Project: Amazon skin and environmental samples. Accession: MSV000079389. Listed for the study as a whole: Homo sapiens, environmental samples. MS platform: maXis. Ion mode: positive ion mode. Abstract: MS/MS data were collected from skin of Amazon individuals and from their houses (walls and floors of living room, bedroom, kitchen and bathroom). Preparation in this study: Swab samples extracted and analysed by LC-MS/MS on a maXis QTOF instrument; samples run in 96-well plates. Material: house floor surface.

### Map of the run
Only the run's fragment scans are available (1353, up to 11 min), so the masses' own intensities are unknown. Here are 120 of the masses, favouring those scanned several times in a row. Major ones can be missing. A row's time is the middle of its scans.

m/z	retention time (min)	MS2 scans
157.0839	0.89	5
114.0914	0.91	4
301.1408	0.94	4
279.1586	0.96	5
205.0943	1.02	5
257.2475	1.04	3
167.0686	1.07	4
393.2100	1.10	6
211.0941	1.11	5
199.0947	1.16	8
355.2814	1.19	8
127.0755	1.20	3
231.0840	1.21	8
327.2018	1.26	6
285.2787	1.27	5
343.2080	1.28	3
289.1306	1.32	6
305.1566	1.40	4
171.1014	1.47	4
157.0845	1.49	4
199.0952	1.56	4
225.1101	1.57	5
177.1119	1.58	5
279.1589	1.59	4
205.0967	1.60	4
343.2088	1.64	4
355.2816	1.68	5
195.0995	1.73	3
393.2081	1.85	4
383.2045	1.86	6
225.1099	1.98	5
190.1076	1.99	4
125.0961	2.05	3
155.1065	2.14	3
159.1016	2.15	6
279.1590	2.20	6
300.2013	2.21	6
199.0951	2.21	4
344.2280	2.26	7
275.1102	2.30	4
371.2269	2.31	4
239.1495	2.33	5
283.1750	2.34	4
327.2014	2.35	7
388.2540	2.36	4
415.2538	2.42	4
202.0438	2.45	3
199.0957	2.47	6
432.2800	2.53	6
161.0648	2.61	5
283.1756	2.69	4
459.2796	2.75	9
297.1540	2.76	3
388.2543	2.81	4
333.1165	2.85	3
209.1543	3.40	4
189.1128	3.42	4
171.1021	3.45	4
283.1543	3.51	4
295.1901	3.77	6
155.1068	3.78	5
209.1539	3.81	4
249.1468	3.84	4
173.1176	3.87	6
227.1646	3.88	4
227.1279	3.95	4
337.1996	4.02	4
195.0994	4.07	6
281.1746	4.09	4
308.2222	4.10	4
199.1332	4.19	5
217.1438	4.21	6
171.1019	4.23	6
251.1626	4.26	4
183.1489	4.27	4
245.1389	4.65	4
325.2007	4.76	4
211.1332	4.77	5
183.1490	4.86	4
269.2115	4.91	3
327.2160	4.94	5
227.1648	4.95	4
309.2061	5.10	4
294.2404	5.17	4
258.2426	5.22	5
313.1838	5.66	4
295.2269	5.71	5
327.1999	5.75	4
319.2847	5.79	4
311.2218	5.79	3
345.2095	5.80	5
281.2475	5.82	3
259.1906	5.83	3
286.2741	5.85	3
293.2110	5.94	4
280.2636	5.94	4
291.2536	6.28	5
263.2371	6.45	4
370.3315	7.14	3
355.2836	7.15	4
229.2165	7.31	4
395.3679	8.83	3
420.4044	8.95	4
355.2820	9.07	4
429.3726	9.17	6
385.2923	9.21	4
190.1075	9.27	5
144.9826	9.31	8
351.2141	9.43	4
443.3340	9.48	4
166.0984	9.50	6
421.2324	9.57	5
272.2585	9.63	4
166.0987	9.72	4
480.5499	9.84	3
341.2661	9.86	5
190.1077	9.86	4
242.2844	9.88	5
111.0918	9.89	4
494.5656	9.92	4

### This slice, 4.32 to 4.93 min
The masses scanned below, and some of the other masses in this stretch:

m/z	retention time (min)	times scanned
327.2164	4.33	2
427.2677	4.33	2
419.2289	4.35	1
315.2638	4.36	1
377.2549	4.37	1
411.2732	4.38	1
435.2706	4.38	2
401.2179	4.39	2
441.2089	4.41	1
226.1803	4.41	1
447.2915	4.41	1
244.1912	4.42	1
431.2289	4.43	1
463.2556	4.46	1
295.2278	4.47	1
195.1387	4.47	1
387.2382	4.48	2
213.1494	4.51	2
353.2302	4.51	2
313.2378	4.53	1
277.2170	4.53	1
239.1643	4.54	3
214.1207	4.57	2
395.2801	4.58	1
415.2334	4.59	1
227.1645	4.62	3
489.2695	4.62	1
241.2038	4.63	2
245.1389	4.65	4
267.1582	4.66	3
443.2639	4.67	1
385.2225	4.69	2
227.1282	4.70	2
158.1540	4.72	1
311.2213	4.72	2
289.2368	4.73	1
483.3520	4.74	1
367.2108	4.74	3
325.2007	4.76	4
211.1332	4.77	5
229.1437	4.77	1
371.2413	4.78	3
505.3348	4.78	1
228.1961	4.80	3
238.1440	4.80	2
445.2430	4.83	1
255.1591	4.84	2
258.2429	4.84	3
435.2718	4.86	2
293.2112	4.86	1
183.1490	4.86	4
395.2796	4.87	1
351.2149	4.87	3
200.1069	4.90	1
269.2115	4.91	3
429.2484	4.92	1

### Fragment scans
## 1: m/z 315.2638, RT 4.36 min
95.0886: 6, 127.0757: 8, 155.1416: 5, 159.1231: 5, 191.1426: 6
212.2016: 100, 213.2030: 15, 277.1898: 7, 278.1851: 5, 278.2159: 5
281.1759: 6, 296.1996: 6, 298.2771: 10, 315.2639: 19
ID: Tentative composition C17H35N2O3+. This scan alone may not settle the call. Confidence 0.86.
Chance of each structure for C17H34N2O3 [M+H]+: 2-[3-(decanoylamino)propyl-dimethylazaniumyl]acetate, CCCCCCCCCC(=O)NCCC[N+](C)(C)CC(=O)[O-]: 43%; not listed: 57%
Peaks: 127.0757 C7H11O2+; 212.2016 C13H26NO+; 315.2639 C17H35N2O3+ (precursor)

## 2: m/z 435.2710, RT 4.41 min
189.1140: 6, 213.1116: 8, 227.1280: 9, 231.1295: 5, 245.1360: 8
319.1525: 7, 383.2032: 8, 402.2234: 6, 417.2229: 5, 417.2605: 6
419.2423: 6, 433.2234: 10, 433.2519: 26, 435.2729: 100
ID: Neutral losses: H2O to 417.2605. No formula scored well. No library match.

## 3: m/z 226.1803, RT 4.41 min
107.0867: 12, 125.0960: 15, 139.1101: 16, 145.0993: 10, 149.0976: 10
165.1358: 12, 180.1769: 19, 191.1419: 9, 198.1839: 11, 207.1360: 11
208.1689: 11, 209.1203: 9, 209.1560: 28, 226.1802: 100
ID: The ion is C13H24NO2+.

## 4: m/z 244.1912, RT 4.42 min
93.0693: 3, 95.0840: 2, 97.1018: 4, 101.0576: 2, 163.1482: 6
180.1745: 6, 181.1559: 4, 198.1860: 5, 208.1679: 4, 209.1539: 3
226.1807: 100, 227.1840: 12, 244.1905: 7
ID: C13H26NO3+; most likely C13H25NO3 as [M+H]+. No structure assigned. Confidence 0.96.
Peaks: 97.1018 C7H13+; 163.1482 C12H19+; 180.1745 C12H22N+ (CH2O2 + H2O lost); 198.1860 C12H24NO+ (CH2O2 lost); 226.1807 C13H24NO2+ (H2O lost); 244.1905 C13H26NO3+ (precursor)

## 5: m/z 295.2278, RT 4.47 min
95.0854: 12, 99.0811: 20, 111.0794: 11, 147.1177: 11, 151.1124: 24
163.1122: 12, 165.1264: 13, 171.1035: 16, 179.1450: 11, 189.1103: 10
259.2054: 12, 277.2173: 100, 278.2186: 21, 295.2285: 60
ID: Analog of FA 18:2;O; mass difference -2.0157, -H2. Ion C18H31O3+, neutral C18H30O3. The scaffold is a hypothesis.
Peaks: 95.0854 C7H11+; 99.0811 C6H11O+; 147.1177 C11H15+; 151.1124 C10H15O+; 163.1122 C11H15O+; 165.1264 C11H17O+; 259.2054 C18H27O+ (2 H2O lost); 277.2173 C18H29O2+ (H2O lost); 295.2285 C18H31O3+ (precursor)

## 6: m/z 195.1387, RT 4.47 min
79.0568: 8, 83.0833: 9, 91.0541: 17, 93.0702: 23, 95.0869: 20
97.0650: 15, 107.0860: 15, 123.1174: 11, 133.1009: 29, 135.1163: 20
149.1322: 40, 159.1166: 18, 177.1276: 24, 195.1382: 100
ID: The ion is C12H19O2+. Confidence 1.00.
Peaks: 91.0541 C7H7+; 93.0702 C7H9+; 97.0650 C6H9O+ (C6H10O lost); 107.0860 C8H11+ (C4H8O2 lost); 123.1174 C9H15+ (C3H4O2 lost); 133.1009 C10H13+ (C2H6O2 lost); 135.1163 C10H15+ (C2H4O2 lost); 149.1322 C11H17+ (CH2O2 lost); 159.1166 C12H15+ (2 H2O lost); 177.1276 C12H17O+ (H2O lost); 195.1382 C12H19O2+ (precursor)

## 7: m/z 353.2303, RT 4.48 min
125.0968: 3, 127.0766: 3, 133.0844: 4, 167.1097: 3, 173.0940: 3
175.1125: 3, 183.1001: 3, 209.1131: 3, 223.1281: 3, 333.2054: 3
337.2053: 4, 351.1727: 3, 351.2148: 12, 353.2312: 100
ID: By mass alone: 125.0968 C8H13O+. No formula scored well. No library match.

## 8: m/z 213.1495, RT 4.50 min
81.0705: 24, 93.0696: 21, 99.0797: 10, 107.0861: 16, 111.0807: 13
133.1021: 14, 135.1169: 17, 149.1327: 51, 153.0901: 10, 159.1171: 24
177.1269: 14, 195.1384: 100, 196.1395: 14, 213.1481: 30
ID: The ion is C12H21O3+. Confidence 1.00.
Peaks: 81.0705 C6H9+; 93.0696 C7H9+; 99.0797 C6H11O+; 107.0861 C8H11+; 111.0807 C7H11O+; 133.1021 C10H13+; 135.1169 C10H15+ (C2H6O3 lost); 149.1327 C11H17+ (CH2O2 + H2O lost); 153.0901 C9H13O2+ (C3H8O lost); 159.1171 C12H15+ (3 H2O lost); 177.1269 C12H17O+ (2 H2O lost); 195.1384 C12H19O2+ (H2O lost); 213.1481 C12H21O3+ (precursor)

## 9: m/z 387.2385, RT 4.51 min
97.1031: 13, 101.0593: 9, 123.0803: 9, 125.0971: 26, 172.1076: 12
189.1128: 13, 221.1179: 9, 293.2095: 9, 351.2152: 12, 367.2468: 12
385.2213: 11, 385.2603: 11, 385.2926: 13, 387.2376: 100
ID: Tentative composition C20H35O7+.

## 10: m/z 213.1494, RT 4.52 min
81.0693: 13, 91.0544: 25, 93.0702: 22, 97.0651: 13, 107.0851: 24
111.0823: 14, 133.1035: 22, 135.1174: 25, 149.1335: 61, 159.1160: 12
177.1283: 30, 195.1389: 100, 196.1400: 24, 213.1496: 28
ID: The ion is C12H21O3+. Confidence 1.00.
Peaks: 81.0693 C6H9+; 91.0544 C7H7+; 93.0702 C7H9+; 97.0651 C6H9O+; 107.0851 C8H11+; 135.1174 C10H15+ (C2H6O3 lost); 149.1335 C11H17+ (CH2O2 + H2O lost); 159.1160 C12H15+ (3 H2O lost); 177.1283 C12H17O+ (2 H2O lost); 195.1389 C12H19O2+ (H2O lost); 213.1496 C12H21O3+ (precursor)

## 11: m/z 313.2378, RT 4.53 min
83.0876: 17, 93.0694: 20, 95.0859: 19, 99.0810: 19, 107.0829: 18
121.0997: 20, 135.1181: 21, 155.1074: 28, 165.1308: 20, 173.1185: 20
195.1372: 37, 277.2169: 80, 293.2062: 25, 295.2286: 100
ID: The ion is C18H33O4+. Confidence 0.99.
Peaks: 93.0694 C7H9+; 95.0859 C7H11+; 99.0810 C6H11O+; 155.1074 C9H15O2+; 195.1372 C12H19O2+; 277.2169 C18H29O2+ (2 H2O lost); 295.2286 C18H31O3+ (H2O lost)

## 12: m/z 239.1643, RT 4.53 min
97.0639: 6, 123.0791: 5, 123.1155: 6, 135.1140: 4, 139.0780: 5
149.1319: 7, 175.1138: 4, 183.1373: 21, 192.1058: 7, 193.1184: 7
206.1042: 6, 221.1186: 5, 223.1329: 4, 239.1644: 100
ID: Tentative composition C14H23O3+.

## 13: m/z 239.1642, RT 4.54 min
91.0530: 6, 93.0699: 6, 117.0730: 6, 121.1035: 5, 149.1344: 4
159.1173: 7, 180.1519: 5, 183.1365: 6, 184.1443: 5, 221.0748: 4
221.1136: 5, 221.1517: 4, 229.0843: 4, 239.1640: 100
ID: Tentative composition C14H23O3+. This scan alone may not settle the call.

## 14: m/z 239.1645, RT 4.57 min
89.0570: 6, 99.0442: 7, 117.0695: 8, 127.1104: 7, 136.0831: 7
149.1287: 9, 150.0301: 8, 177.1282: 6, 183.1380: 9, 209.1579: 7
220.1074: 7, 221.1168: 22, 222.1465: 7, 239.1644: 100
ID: Tentative composition C14H23O3+.

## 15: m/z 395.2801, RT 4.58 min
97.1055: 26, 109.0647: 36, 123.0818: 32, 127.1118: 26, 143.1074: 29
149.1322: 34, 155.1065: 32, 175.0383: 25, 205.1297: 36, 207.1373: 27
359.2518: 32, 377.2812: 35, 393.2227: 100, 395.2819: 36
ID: Tentative composition C23H39O5+. This scan alone may not settle the call. Much of the strong signal is not assigned to this ion.

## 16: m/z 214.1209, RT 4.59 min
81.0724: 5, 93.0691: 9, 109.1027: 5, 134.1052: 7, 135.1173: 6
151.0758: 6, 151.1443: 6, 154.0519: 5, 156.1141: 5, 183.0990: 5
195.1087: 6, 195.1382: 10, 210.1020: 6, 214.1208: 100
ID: The ion is C12H17NNaO+. This ion alone may not settle the call.

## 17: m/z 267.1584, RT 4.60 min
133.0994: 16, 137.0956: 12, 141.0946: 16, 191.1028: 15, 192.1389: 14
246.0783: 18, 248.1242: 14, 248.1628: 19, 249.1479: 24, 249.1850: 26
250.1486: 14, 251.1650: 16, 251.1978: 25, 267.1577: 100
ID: Tentative composition C15H23O4+. This scan alone may not settle the call. Much of the strong signal is not assigned to this ion.

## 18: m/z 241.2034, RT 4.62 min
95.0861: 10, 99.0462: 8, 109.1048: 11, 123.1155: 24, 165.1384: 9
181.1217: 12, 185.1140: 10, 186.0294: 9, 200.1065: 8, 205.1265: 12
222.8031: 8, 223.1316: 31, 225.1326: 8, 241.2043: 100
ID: By mass alone: 165.1384 C10H17N2+. No formula scored well. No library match.

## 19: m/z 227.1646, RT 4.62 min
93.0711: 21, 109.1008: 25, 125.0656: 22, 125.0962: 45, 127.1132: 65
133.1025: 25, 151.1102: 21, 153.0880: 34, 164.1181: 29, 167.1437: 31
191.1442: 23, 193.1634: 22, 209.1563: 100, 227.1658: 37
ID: The ion is C13H23O3+. This scan alone may not settle the call.

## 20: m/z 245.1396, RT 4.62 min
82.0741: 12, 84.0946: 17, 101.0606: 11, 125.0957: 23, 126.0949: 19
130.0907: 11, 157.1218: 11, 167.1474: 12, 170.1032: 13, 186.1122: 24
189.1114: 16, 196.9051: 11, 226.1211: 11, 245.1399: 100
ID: Tentative composition C12H21O5+. This scan alone may not settle the call.

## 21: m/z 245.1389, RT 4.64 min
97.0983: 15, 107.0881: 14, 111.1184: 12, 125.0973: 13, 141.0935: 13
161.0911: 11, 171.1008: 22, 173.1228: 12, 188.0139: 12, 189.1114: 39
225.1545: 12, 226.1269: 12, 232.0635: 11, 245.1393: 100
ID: Tentative composition C12H21O5+. This scan alone may not settle the call.

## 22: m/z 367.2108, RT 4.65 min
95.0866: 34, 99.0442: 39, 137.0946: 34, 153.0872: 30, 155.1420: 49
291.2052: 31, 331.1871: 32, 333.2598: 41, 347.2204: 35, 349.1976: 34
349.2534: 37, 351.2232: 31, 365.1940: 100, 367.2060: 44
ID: Tentative composition C20H31O6+. This scan alone may not settle the call.

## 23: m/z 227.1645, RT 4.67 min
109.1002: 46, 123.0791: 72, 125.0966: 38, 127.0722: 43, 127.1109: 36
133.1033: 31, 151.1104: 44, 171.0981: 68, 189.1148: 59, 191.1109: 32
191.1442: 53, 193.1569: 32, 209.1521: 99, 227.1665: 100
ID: The ion is C13H23O3+.

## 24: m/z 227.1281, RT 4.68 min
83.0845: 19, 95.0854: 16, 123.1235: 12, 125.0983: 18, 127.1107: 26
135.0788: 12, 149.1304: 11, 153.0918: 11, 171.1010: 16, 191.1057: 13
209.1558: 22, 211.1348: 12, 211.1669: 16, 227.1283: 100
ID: The ion is C12H19O4+.

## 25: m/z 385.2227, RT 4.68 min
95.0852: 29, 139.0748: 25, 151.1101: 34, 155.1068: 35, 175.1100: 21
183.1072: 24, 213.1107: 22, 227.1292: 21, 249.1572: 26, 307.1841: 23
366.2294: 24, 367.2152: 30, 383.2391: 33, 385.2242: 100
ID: Tentative composition C20H33O7+. This scan alone may not settle the call.

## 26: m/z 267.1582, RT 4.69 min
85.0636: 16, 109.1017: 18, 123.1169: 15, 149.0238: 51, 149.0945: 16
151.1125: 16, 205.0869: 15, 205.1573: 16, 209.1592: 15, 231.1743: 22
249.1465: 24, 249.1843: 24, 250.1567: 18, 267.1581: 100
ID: Tentative composition C13H24NaO4+. This scan alone may not settle the call.

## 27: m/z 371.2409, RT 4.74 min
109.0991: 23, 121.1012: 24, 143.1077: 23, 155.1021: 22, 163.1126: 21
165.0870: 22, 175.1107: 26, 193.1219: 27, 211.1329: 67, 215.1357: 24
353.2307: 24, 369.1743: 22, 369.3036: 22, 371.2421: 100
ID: Tentative composition C20H35O6+. This scan alone may not settle the call.

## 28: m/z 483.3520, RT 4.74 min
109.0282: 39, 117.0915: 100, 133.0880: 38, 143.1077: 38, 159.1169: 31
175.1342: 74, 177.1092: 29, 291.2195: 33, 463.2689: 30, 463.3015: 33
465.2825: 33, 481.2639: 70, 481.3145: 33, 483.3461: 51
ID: By mass alone: 159.1169 C12H15+, 143.1077 C8H15O2+, 117.0915 C6H13O2+. No formula scored well. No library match.

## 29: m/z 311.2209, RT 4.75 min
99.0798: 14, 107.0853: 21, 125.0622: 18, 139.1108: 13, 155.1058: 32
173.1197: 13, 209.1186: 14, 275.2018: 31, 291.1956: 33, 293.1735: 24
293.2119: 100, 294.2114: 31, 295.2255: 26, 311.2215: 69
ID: Tentative composition C18H31O4+. Confidence 0.81.
Peaks: 99.0798 C6H11O+; 107.0853 C8H11+; 139.1108 C9H15O+; 155.1058 C9H15O2+; 209.1186 C12H17O3+; 275.2018 C18H27O2+ (2 H2O lost); 293.2119 C18H29O3+ (H2O lost); 311.2215 C18H31O4+ (precursor)

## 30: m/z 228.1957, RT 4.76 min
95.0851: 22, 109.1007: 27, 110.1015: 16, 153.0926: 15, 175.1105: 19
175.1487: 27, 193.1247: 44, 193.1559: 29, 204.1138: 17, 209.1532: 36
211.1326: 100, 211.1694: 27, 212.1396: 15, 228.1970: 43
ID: Tentative composition C13H26NO2+. Much of the strong signal is not assigned to this ion.

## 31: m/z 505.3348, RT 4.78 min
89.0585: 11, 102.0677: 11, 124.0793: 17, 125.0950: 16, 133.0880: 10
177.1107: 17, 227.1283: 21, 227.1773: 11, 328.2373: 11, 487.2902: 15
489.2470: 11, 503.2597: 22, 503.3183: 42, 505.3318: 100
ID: Tentative composition C24H50NaO9+. This ion alone may not settle the call.

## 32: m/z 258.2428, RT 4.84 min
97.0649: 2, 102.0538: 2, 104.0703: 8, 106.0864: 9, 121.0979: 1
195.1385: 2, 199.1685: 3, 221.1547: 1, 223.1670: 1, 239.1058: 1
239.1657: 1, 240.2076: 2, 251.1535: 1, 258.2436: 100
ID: C15H32NO2+; most likely C15H31NO2 as [M+H]+. No structure assigned.

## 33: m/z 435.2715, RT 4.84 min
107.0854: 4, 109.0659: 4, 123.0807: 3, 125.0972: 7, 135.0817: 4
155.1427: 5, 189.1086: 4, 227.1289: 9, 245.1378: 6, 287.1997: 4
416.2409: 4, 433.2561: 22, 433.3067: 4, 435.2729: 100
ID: By mass alone: 123.0807 C8H11O+, 107.0854 C8H11+. No formula scored well. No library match.

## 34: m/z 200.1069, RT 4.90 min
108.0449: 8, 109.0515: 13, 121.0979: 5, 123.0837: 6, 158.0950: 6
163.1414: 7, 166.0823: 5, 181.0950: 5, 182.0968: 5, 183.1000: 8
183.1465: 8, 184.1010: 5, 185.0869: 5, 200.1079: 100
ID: C13H14NO+; most likely C13H13NO as [M+H]+. No structure assigned.

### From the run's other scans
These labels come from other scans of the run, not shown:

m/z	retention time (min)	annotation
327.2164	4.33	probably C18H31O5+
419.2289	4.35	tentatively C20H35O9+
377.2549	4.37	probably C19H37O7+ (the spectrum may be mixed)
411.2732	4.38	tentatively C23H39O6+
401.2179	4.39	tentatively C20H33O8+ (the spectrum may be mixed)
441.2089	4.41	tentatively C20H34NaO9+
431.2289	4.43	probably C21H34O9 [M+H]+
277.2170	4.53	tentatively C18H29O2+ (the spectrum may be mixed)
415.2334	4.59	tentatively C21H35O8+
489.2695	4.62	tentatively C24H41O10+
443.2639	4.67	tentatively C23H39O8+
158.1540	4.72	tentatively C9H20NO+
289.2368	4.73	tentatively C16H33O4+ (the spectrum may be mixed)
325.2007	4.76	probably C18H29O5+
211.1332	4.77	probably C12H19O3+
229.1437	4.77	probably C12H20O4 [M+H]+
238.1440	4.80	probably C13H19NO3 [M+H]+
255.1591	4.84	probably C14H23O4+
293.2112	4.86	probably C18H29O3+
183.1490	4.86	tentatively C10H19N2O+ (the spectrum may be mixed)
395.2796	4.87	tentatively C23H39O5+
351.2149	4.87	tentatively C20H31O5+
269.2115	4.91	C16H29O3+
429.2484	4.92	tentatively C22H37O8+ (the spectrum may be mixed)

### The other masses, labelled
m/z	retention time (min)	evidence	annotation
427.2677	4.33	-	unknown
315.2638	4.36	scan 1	tentatively C17H35N2O3+
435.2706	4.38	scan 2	unknown
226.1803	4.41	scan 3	probably C13H24NO2+
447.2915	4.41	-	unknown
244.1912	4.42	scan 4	probably C13H25NO3 [M+H]+
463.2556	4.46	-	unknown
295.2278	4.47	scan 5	C18H31O3+
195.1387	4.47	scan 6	C12H19O2+
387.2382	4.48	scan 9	tentatively C20H35O7+
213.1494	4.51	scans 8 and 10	C12H21O3+
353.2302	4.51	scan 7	unknown
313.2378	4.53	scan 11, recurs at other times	C18H33O4+ (perhaps background, or a peak's tail)
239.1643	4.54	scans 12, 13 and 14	tentatively C14H23O3+
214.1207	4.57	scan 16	probably C12H17NNaO+
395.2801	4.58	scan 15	tentatively C23H39O5+ (the spectrum may be mixed)
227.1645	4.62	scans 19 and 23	probably C13H23O3+
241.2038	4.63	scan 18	unknown
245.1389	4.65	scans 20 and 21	tentatively C12H21O5+
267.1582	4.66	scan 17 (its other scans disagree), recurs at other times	tentatively C15H23O4+ (the spectrum may be mixed) (perhaps background, or a peak's tail)
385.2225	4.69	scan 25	tentatively C20H33O7+
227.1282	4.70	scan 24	probably C12H19O4+
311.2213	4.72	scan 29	tentatively C18H31O4+
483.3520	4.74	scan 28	unknown
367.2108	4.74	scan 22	tentatively C20H31O6+
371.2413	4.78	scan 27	tentatively C20H35O6+
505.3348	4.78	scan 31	tentatively C24H50NaO9+
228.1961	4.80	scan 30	tentatively C13H26NO2+ (the spectrum may be mixed)
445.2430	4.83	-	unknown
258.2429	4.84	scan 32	probably C15H31NO2 [M+H]+
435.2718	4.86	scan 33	unknown
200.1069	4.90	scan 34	probably C13H13NO [M+H]+